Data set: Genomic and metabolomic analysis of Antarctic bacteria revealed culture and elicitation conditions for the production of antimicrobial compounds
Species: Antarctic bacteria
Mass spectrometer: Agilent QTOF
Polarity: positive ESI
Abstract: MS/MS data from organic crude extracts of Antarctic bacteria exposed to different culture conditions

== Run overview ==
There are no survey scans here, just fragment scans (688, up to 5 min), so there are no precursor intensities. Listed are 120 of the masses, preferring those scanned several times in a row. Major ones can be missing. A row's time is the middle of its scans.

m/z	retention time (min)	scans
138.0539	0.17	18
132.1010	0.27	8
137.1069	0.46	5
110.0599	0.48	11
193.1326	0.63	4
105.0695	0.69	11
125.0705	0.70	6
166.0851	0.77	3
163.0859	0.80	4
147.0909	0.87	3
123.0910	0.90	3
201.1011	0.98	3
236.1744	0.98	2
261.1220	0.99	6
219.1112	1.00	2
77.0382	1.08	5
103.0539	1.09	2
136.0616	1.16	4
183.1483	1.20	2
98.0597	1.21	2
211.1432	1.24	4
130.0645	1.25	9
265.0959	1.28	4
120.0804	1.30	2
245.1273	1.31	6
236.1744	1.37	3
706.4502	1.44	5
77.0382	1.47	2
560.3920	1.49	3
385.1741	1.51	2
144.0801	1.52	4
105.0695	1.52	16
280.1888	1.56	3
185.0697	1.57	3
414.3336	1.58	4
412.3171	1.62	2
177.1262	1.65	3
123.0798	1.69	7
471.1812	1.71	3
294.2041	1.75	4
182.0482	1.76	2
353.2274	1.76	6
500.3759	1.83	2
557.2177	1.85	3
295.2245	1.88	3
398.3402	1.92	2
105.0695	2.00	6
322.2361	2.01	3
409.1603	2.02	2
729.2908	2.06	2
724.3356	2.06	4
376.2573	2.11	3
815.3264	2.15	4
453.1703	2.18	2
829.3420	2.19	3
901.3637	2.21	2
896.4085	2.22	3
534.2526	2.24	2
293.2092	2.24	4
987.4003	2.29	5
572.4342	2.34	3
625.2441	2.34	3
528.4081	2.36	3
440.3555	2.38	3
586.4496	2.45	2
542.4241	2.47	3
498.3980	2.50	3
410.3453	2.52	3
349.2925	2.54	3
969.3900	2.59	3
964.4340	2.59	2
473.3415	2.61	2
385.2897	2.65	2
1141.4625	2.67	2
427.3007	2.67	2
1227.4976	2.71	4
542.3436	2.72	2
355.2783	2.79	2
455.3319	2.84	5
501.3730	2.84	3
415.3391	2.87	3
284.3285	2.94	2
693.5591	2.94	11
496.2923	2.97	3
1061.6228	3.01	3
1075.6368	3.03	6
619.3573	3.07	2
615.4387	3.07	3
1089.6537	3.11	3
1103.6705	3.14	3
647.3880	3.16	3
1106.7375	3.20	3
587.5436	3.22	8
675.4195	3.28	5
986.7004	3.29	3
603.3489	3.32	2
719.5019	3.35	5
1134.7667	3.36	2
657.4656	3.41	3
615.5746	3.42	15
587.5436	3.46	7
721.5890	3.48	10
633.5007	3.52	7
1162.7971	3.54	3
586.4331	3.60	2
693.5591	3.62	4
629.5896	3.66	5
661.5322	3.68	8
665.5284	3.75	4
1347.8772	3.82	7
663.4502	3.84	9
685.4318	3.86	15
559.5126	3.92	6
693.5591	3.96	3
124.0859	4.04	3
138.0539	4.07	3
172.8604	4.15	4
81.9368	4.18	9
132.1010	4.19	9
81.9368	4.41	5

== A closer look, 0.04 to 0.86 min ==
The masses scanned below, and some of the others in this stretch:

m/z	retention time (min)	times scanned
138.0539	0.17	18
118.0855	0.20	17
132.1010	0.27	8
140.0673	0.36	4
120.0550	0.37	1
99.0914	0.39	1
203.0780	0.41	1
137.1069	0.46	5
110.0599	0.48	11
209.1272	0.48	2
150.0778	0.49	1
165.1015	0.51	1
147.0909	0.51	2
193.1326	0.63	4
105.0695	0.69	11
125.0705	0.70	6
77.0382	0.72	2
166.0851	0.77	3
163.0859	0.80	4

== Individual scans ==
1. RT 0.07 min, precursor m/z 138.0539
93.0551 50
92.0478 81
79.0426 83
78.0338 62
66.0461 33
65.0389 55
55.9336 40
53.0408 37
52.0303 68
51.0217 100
Composition C7H8NO2+; not identified further. (p = 1.00). Likely class: Pyridines and derivatives.
Peak assignments: 51.0217: C4H3+ (C3H5NO2 lost) | 65.0389: C5H5+ (C2H3NO2 lost) | 78.0338: C5H4N+ (C2H4O2 lost) | 92.0478: C6H6N+ (CH2O2 lost)

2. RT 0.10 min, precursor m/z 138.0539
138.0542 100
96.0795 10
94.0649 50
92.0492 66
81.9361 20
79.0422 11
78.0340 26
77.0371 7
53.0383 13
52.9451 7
Tentative: Trigonelline (C7H7NO2, [M+H]+), C[n+]1cccc(C(=O)[O-])c1, or a close isomer. Belongs to Organoheterocyclic compounds / Pyridines and derivatives.
Peak assignments: 53.0383: C4H5+ (C3H3NO2 lost) | 77.0371: C6H5+ (CH3NO2 lost) | 78.0340: C5H4N+ (C2H4O2 lost) | 92.0492: C6H6N+ (CH2O2 lost) | 94.0649: C6H8N+ (CO2 lost) | 138.0542: C7H8NO2+ precursor

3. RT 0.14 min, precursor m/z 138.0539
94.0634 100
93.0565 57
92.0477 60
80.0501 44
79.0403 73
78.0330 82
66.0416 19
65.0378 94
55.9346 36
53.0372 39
Composition C7H8NO2+; not identified further. (p = 1.00). Likely class: Pyridines and derivatives.
Peak assignments: 53.0372: C4H5+ (C3H3NO2 lost) | 65.0378: C5H5+ (C2H3NO2 lost) | 78.0330: C5H4N+ (C2H4O2 lost) | 80.0501: C5H6N+ (C2H2O2 lost) | 92.0477: C6H6N+ (CH2O2 lost) | 94.0634: C6H8N+ (CO2 lost)

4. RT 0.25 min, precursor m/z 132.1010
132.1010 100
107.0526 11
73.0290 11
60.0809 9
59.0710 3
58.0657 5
Composition C6H14NO2+; not identified further. (p = 1.00).
Peak assignments: 58.0657: C3H8N+ (C3H6O2 lost) | 60.0809: C3H10N+ (C3H4O2 lost) | 73.0290: C3H5O2+ (C3H9N lost) | 132.1010: C6H14NO2+ precursor

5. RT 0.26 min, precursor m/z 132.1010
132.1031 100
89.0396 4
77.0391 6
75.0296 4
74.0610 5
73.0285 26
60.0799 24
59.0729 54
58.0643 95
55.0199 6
Neutral losses: C3H9N to 73.0285. Tentative formulas, best first: C6H14NO2+, score 0.62. If C6H14NO2+: assigned ions: 74.0610 C3H8NO+, 73.0285 C3H5O2+, 60.0799 C3H10N+, 58.0643 C3H8N+.

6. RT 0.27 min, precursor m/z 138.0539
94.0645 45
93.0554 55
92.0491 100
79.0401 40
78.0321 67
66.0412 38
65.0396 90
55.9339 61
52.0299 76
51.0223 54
Composition C7H8NO2+; not identified further. (p = 1.00). Likely class: Pyridines and derivatives.
Peak assignments: 51.0223: C4H3+ (C3H5NO2 lost) | 65.0396: C5H5+ (C2H3NO2 lost) | 78.0321: C5H4N+ (C2H4O2 lost) | 92.0491: C6H6N+ (CH2O2 lost) | 94.0645: C6H8N+ (CO2 lost)

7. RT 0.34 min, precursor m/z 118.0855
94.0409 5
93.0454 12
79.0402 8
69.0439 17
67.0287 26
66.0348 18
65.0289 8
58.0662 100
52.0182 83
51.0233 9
Composition C5H12NO2+; not identified further. (p = 0.95). Likely class: Carboxylic acids and derivatives.
Peak assignments: 51.0233: C4H3+ | 52.0182: C3H2N+ | 58.0662: C3H8N+ (C2H4O2 lost) | 66.0348: C4H4N+

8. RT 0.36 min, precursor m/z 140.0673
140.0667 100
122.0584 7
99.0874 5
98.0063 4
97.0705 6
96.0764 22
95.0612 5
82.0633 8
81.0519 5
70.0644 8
Ion formula probably C5H11NNaO2+. A better scan would help confirm this.

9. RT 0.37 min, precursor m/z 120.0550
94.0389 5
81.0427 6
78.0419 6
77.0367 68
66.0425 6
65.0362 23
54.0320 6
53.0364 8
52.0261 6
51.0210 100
Ion formula probably C6H6N3+. A better scan would help confirm this. Much of the strong signal is not assigned to this ion.

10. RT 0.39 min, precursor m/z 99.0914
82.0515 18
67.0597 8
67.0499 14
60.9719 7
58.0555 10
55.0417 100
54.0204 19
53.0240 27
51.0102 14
C5H11N2+; most likely C5H10N2 as [M+H]+. No structure assigned.

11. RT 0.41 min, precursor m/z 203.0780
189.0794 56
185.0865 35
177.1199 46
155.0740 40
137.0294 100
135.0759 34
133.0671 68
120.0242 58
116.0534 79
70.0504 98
Composition C9H12N2NaO2+; not identified further. This ion alone may not settle the call. Much of the strong signal is not assigned to this ion.

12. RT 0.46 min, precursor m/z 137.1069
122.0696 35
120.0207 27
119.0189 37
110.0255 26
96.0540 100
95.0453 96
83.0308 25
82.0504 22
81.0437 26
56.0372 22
Ion formula probably C8H13N2+.

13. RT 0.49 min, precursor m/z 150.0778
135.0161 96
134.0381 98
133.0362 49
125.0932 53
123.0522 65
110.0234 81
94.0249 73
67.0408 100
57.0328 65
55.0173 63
Ion formula probably C6H8N5+. A better scan would help confirm this.

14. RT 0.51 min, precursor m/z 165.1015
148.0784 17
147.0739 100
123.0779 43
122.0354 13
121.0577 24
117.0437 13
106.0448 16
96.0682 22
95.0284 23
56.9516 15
Ion formula probably C9H13N2O+. A better scan would help confirm this.

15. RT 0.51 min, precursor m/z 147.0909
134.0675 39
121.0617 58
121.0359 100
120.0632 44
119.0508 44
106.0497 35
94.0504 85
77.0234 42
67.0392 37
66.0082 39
Ion formula probably C9H11N2+. A better scan would help confirm this. Much of the strong signal is not assigned to this ion.

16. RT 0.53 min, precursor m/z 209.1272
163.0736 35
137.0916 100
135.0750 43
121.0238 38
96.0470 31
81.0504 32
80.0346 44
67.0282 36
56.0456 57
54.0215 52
Low-mass fragments fit 67.0282 C3H3N2+.

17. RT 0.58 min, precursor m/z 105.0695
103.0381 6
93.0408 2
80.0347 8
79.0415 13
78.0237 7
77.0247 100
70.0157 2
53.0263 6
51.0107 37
Composition C8H9+; not identified further. A better scan would help confirm this. Much of the strong signal is not assigned to this ion.

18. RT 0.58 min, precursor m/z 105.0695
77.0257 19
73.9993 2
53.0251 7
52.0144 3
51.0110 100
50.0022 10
Ion formula probably C8H9+. Much of the strong signal is not assigned to this ion.

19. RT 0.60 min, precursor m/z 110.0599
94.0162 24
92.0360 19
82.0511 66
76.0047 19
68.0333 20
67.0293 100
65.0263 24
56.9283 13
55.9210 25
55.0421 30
C6H8NO+; most likely C6H7NO as [M+H]+. No structure assigned.

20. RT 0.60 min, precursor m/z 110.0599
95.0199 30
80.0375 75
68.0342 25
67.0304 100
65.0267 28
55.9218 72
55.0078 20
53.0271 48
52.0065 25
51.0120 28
Composition C6H8NO+; not identified further. A better scan would help confirm this. Much of the strong signal is not assigned to this ion.

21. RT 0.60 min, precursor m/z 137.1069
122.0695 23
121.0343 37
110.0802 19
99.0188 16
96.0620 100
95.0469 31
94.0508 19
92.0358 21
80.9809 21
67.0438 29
Ion formula probably C8H13N2+. A better scan would help confirm this.

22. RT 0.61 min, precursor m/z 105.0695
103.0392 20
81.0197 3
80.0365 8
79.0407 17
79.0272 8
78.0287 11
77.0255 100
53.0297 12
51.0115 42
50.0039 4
Composition C8H9+; not identified further. A better scan would help confirm this. Much of the strong signal is not assigned to this ion.

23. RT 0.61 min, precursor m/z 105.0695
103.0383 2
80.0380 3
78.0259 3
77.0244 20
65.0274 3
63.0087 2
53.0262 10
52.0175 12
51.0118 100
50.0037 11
Ion formula probably C8H9+. Much of the strong signal is not assigned to this ion.

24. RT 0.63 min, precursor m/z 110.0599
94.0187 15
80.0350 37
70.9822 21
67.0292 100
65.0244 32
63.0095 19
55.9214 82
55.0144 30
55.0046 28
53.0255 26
Composition C6H8NO+; not identified further. A better scan would help confirm this. Much of the strong signal is not assigned to this ion.

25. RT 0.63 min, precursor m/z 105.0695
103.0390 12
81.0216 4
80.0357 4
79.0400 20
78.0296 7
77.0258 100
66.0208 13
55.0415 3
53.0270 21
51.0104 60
Ion formula probably C8H9+. A better scan would help confirm this. Much of the strong signal is not assigned to this ion.

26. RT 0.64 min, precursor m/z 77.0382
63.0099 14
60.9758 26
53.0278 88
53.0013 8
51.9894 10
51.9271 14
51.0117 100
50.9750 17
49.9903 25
Composition C6H5+; not identified further. Possibly formed in the source.

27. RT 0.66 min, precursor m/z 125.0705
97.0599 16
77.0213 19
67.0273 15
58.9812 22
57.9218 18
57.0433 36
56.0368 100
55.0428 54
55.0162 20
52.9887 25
Ion formula probably C6H9N2O+. (p = 0.63).
Peak assignments: 55.0162: C3H3O+ (C3H6N2 lost) | 57.0433: C2H5N2+ (C4H4O lost) | 67.0273: C3H3N2+ (C3H6O lost)
Candidates for C6H8N2O [M+H]+, with the chance of each: 0.38 2-Methoxy-6-methylpyrazine, COc1cncc(C)n1 | 0.62 something else

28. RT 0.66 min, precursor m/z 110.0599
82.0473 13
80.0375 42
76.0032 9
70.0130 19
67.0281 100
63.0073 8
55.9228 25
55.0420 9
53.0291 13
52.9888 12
Ion formula probably C6H8NO+. Much of the strong signal is not assigned to this ion.

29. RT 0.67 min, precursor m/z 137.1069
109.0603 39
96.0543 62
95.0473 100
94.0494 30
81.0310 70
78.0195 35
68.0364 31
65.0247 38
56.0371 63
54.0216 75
Ion formula probably C8H13N2+. Much of the strong signal is not assigned to this ion.

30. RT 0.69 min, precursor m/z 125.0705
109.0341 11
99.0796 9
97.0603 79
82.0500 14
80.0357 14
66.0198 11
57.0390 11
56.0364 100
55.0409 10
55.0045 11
C6H9N2O+; most likely C6H8N2O as [M+H]+. No structure assigned. (p = 0.82).
Candidates for C6H8N2O [M+H]+, with the chance of each: 0.18 2-methoxy-3-methylpyrazine, COc1nccnc1C | 0.04 3-oxa-6,7-diazatricyclo[3.2.2.02,4]non-6-ene, C1CC2N=NC1C1OC21 | 0.78 something else

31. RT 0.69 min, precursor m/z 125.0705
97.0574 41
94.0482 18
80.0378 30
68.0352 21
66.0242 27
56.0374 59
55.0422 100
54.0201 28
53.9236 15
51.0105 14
C6H9N2O+; most likely C6H8N2O as [M+H]+. No structure assigned. (p = 0.79).
Candidates for C6H8N2O [M+H]+, with the chance of each: 0.32 2-Methoxy-6-methylpyrazine, COc1cncc(C)n1 | 0.03 CC1c2nnoc2C1C | 0.65 something else

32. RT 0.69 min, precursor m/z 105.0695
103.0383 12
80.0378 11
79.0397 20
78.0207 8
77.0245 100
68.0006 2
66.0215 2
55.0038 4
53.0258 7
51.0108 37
Ion formula probably C8H9+. A better scan would help confirm this. Much of the strong signal is not assigned to this ion.

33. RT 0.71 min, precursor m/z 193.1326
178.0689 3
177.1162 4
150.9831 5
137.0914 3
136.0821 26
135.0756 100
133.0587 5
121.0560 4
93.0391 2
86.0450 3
Ion formula probably C11H17N2O+. Much of the strong signal is not assigned to this ion.

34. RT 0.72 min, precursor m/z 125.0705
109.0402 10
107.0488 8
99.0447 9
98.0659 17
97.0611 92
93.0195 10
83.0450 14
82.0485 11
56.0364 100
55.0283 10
C6H9N2O+; most likely C6H8N2O as [M+H]+. No structure assigned.

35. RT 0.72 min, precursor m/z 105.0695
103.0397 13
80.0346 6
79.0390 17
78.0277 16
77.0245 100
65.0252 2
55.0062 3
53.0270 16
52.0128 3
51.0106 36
Ion formula probably C8H9+. A better scan would help confirm this. Much of the strong signal is not assigned to this ion.

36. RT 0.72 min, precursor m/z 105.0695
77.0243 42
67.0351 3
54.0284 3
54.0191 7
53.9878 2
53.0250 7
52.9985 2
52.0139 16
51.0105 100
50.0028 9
Ion formula probably C8H9+. Much of the strong signal is not assigned to this ion.

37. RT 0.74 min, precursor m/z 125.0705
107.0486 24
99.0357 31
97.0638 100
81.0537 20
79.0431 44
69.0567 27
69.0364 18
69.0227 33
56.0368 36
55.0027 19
Ion formula probably C6H9N2O+.

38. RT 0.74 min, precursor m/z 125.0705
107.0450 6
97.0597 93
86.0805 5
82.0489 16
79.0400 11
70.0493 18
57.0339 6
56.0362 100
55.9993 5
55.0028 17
C6H9N2O+; most likely C6H8N2O as [M+H]+. No structure assigned.

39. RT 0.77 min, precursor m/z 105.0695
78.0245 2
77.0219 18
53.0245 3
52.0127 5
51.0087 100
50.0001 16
Ion formula probably C8H9+. Much of the strong signal is not assigned to this ion.

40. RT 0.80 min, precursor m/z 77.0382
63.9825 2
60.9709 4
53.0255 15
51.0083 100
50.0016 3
Ion formula probably C6H5+. A better scan would help confirm this.

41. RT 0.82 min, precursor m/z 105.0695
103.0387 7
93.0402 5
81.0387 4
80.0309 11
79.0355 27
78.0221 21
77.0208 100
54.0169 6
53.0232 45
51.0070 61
Ion formula probably C8H9+. A better scan would help confirm this. Much of the strong signal is not assigned to this ion.

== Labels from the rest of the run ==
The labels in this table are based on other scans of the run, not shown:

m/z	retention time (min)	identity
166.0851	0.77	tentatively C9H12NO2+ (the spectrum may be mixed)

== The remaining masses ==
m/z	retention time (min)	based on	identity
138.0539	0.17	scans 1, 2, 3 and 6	tentatively Trigonelline or an isomer, C7H7NO2 [M+H]+
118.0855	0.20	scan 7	C5H12NO2+
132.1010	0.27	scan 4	C6H14NO2+
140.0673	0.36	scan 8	tentatively C5H11NNaO2+
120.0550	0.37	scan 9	tentatively C6H6N3+ (the spectrum may be mixed)
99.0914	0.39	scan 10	probably C5H10N2 [M+H]+
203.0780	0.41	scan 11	probably C9H12N2NaO2+ (the spectrum may be mixed)
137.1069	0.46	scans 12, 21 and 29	tentatively C8H13N2+
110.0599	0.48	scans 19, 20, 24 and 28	probably C6H7NO [M+H]+
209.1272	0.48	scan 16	unknown
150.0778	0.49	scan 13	tentatively C6H8N5+
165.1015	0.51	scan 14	tentatively C9H13N2O+
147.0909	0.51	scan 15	tentatively C9H11N2+ (the spectrum may be mixed)
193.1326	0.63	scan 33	tentatively C11H17N2O+ (the spectrum may be mixed)
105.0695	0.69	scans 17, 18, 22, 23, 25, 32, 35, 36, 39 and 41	probably C8H9+ (the spectrum may be mixed)
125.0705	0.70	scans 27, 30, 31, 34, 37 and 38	probably C6H8N2O [M+H]+
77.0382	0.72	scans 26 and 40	probably C6H5+
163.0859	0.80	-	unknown